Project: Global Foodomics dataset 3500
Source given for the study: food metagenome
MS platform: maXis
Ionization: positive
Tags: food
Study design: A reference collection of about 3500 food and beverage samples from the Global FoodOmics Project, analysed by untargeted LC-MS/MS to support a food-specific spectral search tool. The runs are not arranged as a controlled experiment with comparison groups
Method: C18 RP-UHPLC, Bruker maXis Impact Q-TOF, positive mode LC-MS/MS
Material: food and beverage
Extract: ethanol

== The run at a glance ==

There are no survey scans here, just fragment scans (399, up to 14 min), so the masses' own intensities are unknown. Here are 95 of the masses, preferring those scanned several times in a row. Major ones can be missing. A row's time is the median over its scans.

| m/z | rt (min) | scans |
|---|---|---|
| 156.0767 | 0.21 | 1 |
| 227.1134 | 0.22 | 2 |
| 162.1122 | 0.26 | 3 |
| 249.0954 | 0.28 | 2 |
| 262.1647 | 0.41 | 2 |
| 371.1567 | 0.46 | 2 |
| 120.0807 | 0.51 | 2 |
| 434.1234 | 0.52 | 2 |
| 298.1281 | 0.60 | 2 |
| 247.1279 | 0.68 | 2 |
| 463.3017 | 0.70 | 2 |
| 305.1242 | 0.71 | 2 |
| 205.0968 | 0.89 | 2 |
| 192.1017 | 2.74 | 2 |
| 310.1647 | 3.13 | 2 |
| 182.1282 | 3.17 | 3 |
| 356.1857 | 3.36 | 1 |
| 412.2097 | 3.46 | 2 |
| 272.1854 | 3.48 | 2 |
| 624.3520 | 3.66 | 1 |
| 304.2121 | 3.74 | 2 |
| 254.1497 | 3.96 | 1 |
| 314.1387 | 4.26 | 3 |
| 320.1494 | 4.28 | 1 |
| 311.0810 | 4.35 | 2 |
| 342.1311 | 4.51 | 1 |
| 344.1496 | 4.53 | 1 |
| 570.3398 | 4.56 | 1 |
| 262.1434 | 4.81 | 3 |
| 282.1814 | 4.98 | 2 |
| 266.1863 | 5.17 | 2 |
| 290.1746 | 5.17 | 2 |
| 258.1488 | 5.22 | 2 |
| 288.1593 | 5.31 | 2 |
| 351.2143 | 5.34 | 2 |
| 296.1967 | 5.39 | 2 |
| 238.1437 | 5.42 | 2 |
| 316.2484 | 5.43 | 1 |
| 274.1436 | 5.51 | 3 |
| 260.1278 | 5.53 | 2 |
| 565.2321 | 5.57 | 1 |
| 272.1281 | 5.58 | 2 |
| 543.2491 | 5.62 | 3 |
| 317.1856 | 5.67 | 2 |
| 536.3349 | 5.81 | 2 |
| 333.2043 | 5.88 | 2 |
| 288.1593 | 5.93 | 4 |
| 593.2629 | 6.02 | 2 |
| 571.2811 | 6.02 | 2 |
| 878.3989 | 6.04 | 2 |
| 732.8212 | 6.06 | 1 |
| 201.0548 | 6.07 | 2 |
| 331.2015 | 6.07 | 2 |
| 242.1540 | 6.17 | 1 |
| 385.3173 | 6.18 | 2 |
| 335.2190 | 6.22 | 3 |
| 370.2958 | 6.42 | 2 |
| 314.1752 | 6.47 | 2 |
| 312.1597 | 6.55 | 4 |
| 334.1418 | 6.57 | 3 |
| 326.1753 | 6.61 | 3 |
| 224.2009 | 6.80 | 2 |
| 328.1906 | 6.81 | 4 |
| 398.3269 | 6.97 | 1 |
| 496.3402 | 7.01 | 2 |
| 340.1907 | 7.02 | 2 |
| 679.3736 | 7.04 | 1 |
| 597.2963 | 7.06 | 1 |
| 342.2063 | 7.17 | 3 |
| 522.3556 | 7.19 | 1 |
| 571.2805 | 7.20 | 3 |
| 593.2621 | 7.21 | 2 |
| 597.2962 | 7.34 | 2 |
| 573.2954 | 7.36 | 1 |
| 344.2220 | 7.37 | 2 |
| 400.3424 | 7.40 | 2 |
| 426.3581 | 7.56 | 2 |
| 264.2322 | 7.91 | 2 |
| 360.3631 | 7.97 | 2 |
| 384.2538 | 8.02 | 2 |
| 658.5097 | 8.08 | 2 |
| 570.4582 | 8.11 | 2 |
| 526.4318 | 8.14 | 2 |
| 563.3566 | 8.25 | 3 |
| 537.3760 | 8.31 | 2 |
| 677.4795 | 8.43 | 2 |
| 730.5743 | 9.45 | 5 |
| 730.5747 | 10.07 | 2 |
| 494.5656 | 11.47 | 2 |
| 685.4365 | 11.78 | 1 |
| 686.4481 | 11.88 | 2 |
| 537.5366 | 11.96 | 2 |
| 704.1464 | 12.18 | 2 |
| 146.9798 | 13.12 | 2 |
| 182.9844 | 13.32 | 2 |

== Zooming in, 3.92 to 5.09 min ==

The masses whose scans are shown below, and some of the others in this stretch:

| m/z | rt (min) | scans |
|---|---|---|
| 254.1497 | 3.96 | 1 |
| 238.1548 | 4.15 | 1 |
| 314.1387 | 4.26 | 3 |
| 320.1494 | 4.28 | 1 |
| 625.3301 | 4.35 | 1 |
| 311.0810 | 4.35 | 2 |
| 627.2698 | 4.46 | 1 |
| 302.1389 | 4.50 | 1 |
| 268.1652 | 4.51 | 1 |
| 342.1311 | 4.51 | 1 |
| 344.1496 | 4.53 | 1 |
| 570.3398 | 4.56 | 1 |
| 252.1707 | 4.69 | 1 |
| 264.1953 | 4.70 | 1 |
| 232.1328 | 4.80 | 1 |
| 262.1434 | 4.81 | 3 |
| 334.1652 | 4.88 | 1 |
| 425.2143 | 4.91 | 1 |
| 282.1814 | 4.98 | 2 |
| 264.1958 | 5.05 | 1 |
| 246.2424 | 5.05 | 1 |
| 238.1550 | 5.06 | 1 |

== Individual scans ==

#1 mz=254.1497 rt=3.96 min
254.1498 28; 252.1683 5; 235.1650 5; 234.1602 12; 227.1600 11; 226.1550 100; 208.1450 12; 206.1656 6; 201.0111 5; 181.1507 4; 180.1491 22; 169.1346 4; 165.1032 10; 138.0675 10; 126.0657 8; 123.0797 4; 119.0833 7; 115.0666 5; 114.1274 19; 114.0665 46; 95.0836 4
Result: Mass differences fit CO to 226.1550, CH2O2 to 208.1450, C2H2O3 to 180.1491. Formula candidates: C12H20N3O3+, score 0.94. The first would be C12H19N3O3 as [M+H]+. Under C12H20N3O3+: assigned product ions: 226.1550 C11H20N3O2+, 180.1491 C10H18N3+, 114.1274 C7H16N+, 114.0665 C4H8N3O+. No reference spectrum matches.

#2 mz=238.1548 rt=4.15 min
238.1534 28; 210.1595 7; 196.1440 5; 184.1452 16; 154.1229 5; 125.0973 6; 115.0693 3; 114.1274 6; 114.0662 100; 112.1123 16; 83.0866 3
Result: Fragments with one fitting formula: 154.1229 C9H16NO+, 114.1274 C7H16N+, 112.1123 C7H14N+. Formula candidates: C12H20N3O2+, score 0.77. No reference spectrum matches.

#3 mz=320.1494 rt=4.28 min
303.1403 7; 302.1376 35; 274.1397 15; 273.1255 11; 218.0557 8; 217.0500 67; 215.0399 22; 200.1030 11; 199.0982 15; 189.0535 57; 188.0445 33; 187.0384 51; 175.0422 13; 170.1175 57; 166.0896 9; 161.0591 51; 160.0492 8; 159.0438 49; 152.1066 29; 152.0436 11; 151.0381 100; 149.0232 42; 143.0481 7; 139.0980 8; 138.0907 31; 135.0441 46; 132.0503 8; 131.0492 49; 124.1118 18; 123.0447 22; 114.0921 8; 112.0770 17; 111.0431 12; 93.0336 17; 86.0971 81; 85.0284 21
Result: Mass differences fit H2O to 302.1376. Fragment formulas: 217.0500 C12H9O4+, 187.0384 C11H7O3+, 170.1175 C9H16NO2+, 161.0591 C10H9O2+, 151.0381 C8H7O3+, 86.0971 C5H12N+. Tentatively O=C(C=CC(O)C(O)c1ccc2c(c1)OCO2)N1CCCCC1 (C17H21NO5, [M+H]+). Estimated probability 0.56.
Candidates for C17H21NO5 [M+H]+, with the chance of each:
- O=C(C=CC(O)C(O)c1ccc2c(c1)OCO2)N1CCCCC1, p=56%
- O=C(C(O)C(O)C=Cc1ccc2c(c1)OCO2)N1CCCCC1, p=8%
- other, p=36%

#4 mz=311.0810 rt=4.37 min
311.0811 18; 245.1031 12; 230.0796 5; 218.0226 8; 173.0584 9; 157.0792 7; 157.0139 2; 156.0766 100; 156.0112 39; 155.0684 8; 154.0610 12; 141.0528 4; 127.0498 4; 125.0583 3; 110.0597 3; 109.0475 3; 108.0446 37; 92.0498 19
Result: Assigned ions: 156.0766 C6H10N3O2+, 156.0112 C6H6NO2S+, 108.0446 C6H6NO+, 92.0498 C6H6N+. Likely Sulfadimethoxine, COc1cc(NS(=O)(=O)c2ccc(N)cc2)nc(OC)n1 (C12H14N4O4S, [M+H]+). Estimated probability 0.79.
Candidates for C12H14N4O4S [M+H]+, with the chance of each:
- Sulfadimethoxine, COc1cc(NS(=O)(=O)c2ccc(N)cc2)nc(OC)n1, p=79%
- sulphamoprine, COc1cc(OC)nc(NS(=O)(=O)c2ccc(N)cc2)n1, p=9%
- Sulfadoxine, COc1ncnc(NS(=O)(=O)c2ccc(N)cc2)c1OC, p=5%
- other, p=7%

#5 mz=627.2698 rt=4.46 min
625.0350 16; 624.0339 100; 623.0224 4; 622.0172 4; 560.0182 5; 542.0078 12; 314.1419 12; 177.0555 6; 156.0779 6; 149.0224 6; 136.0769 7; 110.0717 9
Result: Composition C36H39N2O8+; not identified further. This scan alone may not settle the call. Some main peaks are unassigned, so the spectrum may be mixed.

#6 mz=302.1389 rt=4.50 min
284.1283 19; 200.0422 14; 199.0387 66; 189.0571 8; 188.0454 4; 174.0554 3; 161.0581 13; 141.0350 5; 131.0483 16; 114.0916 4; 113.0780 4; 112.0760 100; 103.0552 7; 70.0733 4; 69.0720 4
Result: Assigned ions: 199.0387 C12H7O3+, 112.0760 C6H10NO+. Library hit: O=C(C1OC1C=Cc1ccc2c(c1)OCO2)N1CCCCC1; C17H19NO4; [M+H]+.

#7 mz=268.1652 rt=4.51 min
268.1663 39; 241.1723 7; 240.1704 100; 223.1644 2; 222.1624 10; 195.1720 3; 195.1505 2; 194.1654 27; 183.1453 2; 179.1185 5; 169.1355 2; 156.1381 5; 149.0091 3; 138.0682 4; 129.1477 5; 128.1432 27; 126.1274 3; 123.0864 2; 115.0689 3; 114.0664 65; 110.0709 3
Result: Assigned ions: 240.1704 C12H22N3O2+, 114.0664 C4H8N3O+. Ion formula probably C13H22N3O3+. Estimated probability 0.56.

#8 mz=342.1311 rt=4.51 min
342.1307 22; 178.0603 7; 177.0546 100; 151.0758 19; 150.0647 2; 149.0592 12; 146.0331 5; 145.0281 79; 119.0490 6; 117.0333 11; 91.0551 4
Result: Fragments with one fitting formula: 151.0758 C9H11O2+. Formula candidates: C17H21NNaO5+, score 0.23. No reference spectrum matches.

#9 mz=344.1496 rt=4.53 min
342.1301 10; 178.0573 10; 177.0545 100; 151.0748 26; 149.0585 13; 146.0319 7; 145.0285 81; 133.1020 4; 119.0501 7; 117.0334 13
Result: Fragments: 177.0545 C10H9O3+, 151.0748 C9H11O2+, 145.0285 C9H5O2+. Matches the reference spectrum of n-feruloyl-3-methoxytyramine. Formula C19H21NO5, ion [M+H]+, structure COc1cc(C=CC(O)=NCCc2ccc(O)c(OC)c2)ccc1O.

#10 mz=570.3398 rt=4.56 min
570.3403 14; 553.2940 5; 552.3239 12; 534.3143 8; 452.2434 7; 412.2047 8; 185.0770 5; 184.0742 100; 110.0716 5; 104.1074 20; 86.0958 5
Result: Fragments with one fitting formula: 104.1074 C5H14NO+, 86.0958 C5H12N+. Often a marker: 104.1074 (choline); isomers are possible. No confident formula. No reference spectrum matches.

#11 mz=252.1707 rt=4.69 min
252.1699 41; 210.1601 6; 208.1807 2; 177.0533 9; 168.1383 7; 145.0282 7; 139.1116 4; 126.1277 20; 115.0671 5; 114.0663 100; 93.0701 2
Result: Formula candidates: C13H22N3O2+, score 0.69. Under C13H22N3O2+: assigned ions: 210.1601 C11H20N3O+, 168.1383 C10H18NO+, 126.1277 C8H16N+, 114.0663 C4H8N3O+. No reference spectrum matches.

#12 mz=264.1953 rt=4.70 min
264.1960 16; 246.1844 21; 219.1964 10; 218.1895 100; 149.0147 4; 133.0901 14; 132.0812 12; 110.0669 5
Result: Peaks explained: 246.1844 C16H24NO+, 218.1895 C15H24N+. C16H26NO2+; most likely C16H25NO2 as [M+H]+. No structure assigned. Estimated probability 0.97.

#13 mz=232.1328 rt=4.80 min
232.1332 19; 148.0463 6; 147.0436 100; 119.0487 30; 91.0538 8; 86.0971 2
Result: Fragment formulas: 147.0436 C9H7O2+, 119.0487 C8H7O+. Composition C14H18NO2+; not identified further. Estimated probability 1.00. Class: Cinnamic acids and derivatives.

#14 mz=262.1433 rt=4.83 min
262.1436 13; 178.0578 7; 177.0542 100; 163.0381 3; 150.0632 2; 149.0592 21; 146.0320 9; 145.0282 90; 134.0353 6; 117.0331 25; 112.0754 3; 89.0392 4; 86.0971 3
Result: Assigned product ions: 177.0542 C10H9O3+, 145.0282 C9H5O2+, 117.0331 C8H5O+. Composition C15H20NO3+; not identified further. Estimated probability 1.00.

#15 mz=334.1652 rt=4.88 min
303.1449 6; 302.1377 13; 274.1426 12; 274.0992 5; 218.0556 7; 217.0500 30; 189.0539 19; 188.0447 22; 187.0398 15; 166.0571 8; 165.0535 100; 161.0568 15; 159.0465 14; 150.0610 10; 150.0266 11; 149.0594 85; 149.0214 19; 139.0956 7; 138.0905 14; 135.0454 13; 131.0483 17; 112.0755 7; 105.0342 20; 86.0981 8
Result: Mass differences fit CH4O to 302.1377. Assigned product ions: 217.0500 C12H9O4+, 189.0539 C11H9O3+, 149.0594 C9H9O2+, 105.0342 C7H5O+. Composition C18H24NO5+; not identified further. Estimated probability 0.93.

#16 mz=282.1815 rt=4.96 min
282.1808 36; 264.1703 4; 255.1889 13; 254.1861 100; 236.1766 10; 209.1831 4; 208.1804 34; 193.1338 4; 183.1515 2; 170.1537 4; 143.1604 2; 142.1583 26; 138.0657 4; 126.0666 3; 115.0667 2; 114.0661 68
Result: Fragment formulas: 254.1861 C13H24N3O2+, 114.0661 C4H8N3O+. Ion C14H24N3O3+; neutral C14H23N3O3, RDBE 5; structure open.

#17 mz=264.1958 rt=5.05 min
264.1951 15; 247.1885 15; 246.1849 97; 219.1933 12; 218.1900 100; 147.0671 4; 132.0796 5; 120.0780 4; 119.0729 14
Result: Assigned ions: 246.1849 C16H24NO+, 218.1900 C15H24N+. C16H26NO2+; most likely C16H25NO2 as [M+H]+. No structure assigned. Estimated probability 0.95.
Candidates for C16H25NO2 [M+H]+, with the chance of each:
- 10-(6-methyl-2-pyridinyl)decanoic acid, Cc1cccc(CCCCCCCCCC(=O)O)n1, p=32%
- other, p=68%

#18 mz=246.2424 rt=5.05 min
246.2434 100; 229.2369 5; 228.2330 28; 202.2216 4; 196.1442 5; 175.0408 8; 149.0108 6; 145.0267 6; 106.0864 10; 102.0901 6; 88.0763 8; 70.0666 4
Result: Composition C14H32NO2+; not identified further. This scan alone may not settle the call. Estimated probability 0.96.
Candidates, with the chance of each:
- Myristic acid, CCCCCCCCCCCCCC(=O)O as [M+NH4]+, p=16%
- 2-[decyl(2-hydroxyethyl)amino]ethanol, CCCCCCCCCCN(CCO)CCO as [M+H]+, p=4%
- other, p=80%

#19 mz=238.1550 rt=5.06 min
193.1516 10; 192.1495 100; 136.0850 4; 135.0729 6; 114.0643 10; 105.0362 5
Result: Mass differences fit CH2O2 to 192.1495. C12H20N3O2+; most likely C12H19N3O2 as [M+H]+. No structure assigned. Estimated probability 0.80.

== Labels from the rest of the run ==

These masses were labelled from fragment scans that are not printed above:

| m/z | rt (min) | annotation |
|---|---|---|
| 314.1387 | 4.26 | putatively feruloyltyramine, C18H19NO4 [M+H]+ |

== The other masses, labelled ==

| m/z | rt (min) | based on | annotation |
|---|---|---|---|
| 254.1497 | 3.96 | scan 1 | not assigned |
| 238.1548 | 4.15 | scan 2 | not assigned |
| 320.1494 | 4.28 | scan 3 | tentatively O=C(C=CC(O)C(O)c1ccc2c(c1)OCO2)N1CCCCC1, C17H21NO5 [M+H]+ |
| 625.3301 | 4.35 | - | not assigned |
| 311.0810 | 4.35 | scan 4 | likely Sulfadimethoxine, C12H14N4O4S [M+H]+, often an added standard |
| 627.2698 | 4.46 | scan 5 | probably C36H39N2O8+ (the spectrum may be mixed) |
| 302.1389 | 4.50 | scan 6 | putatively O=C(C1OC1C=Cc1ccc2c(c1)OCO2)N1CCCCC1, C17H19NO4 [M+H]+ |
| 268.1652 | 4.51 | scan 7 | tentatively C13H22N3O3+ |
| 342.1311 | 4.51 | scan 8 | not assigned |
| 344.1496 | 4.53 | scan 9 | putatively n-feruloyl-3-methoxytyramine, C19H21NO5 [M+H]+ |
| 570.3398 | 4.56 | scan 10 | not assigned |
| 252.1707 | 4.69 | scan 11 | not assigned |
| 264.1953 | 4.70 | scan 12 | probably C16H25NO2 [M+H]+ |
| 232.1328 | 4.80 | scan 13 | C14H18NO2+ |
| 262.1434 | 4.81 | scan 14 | C15H20NO3+ |
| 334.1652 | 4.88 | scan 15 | C18H24NO5+ |
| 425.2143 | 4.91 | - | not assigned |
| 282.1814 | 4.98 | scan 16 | C14H24N3O3+ |
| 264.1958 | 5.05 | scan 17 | probably C16H25NO2 [M+H]+ |
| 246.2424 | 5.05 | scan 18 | probably C14H32NO2+ |
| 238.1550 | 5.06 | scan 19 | probably C12H19N3O2 [M+H]+ |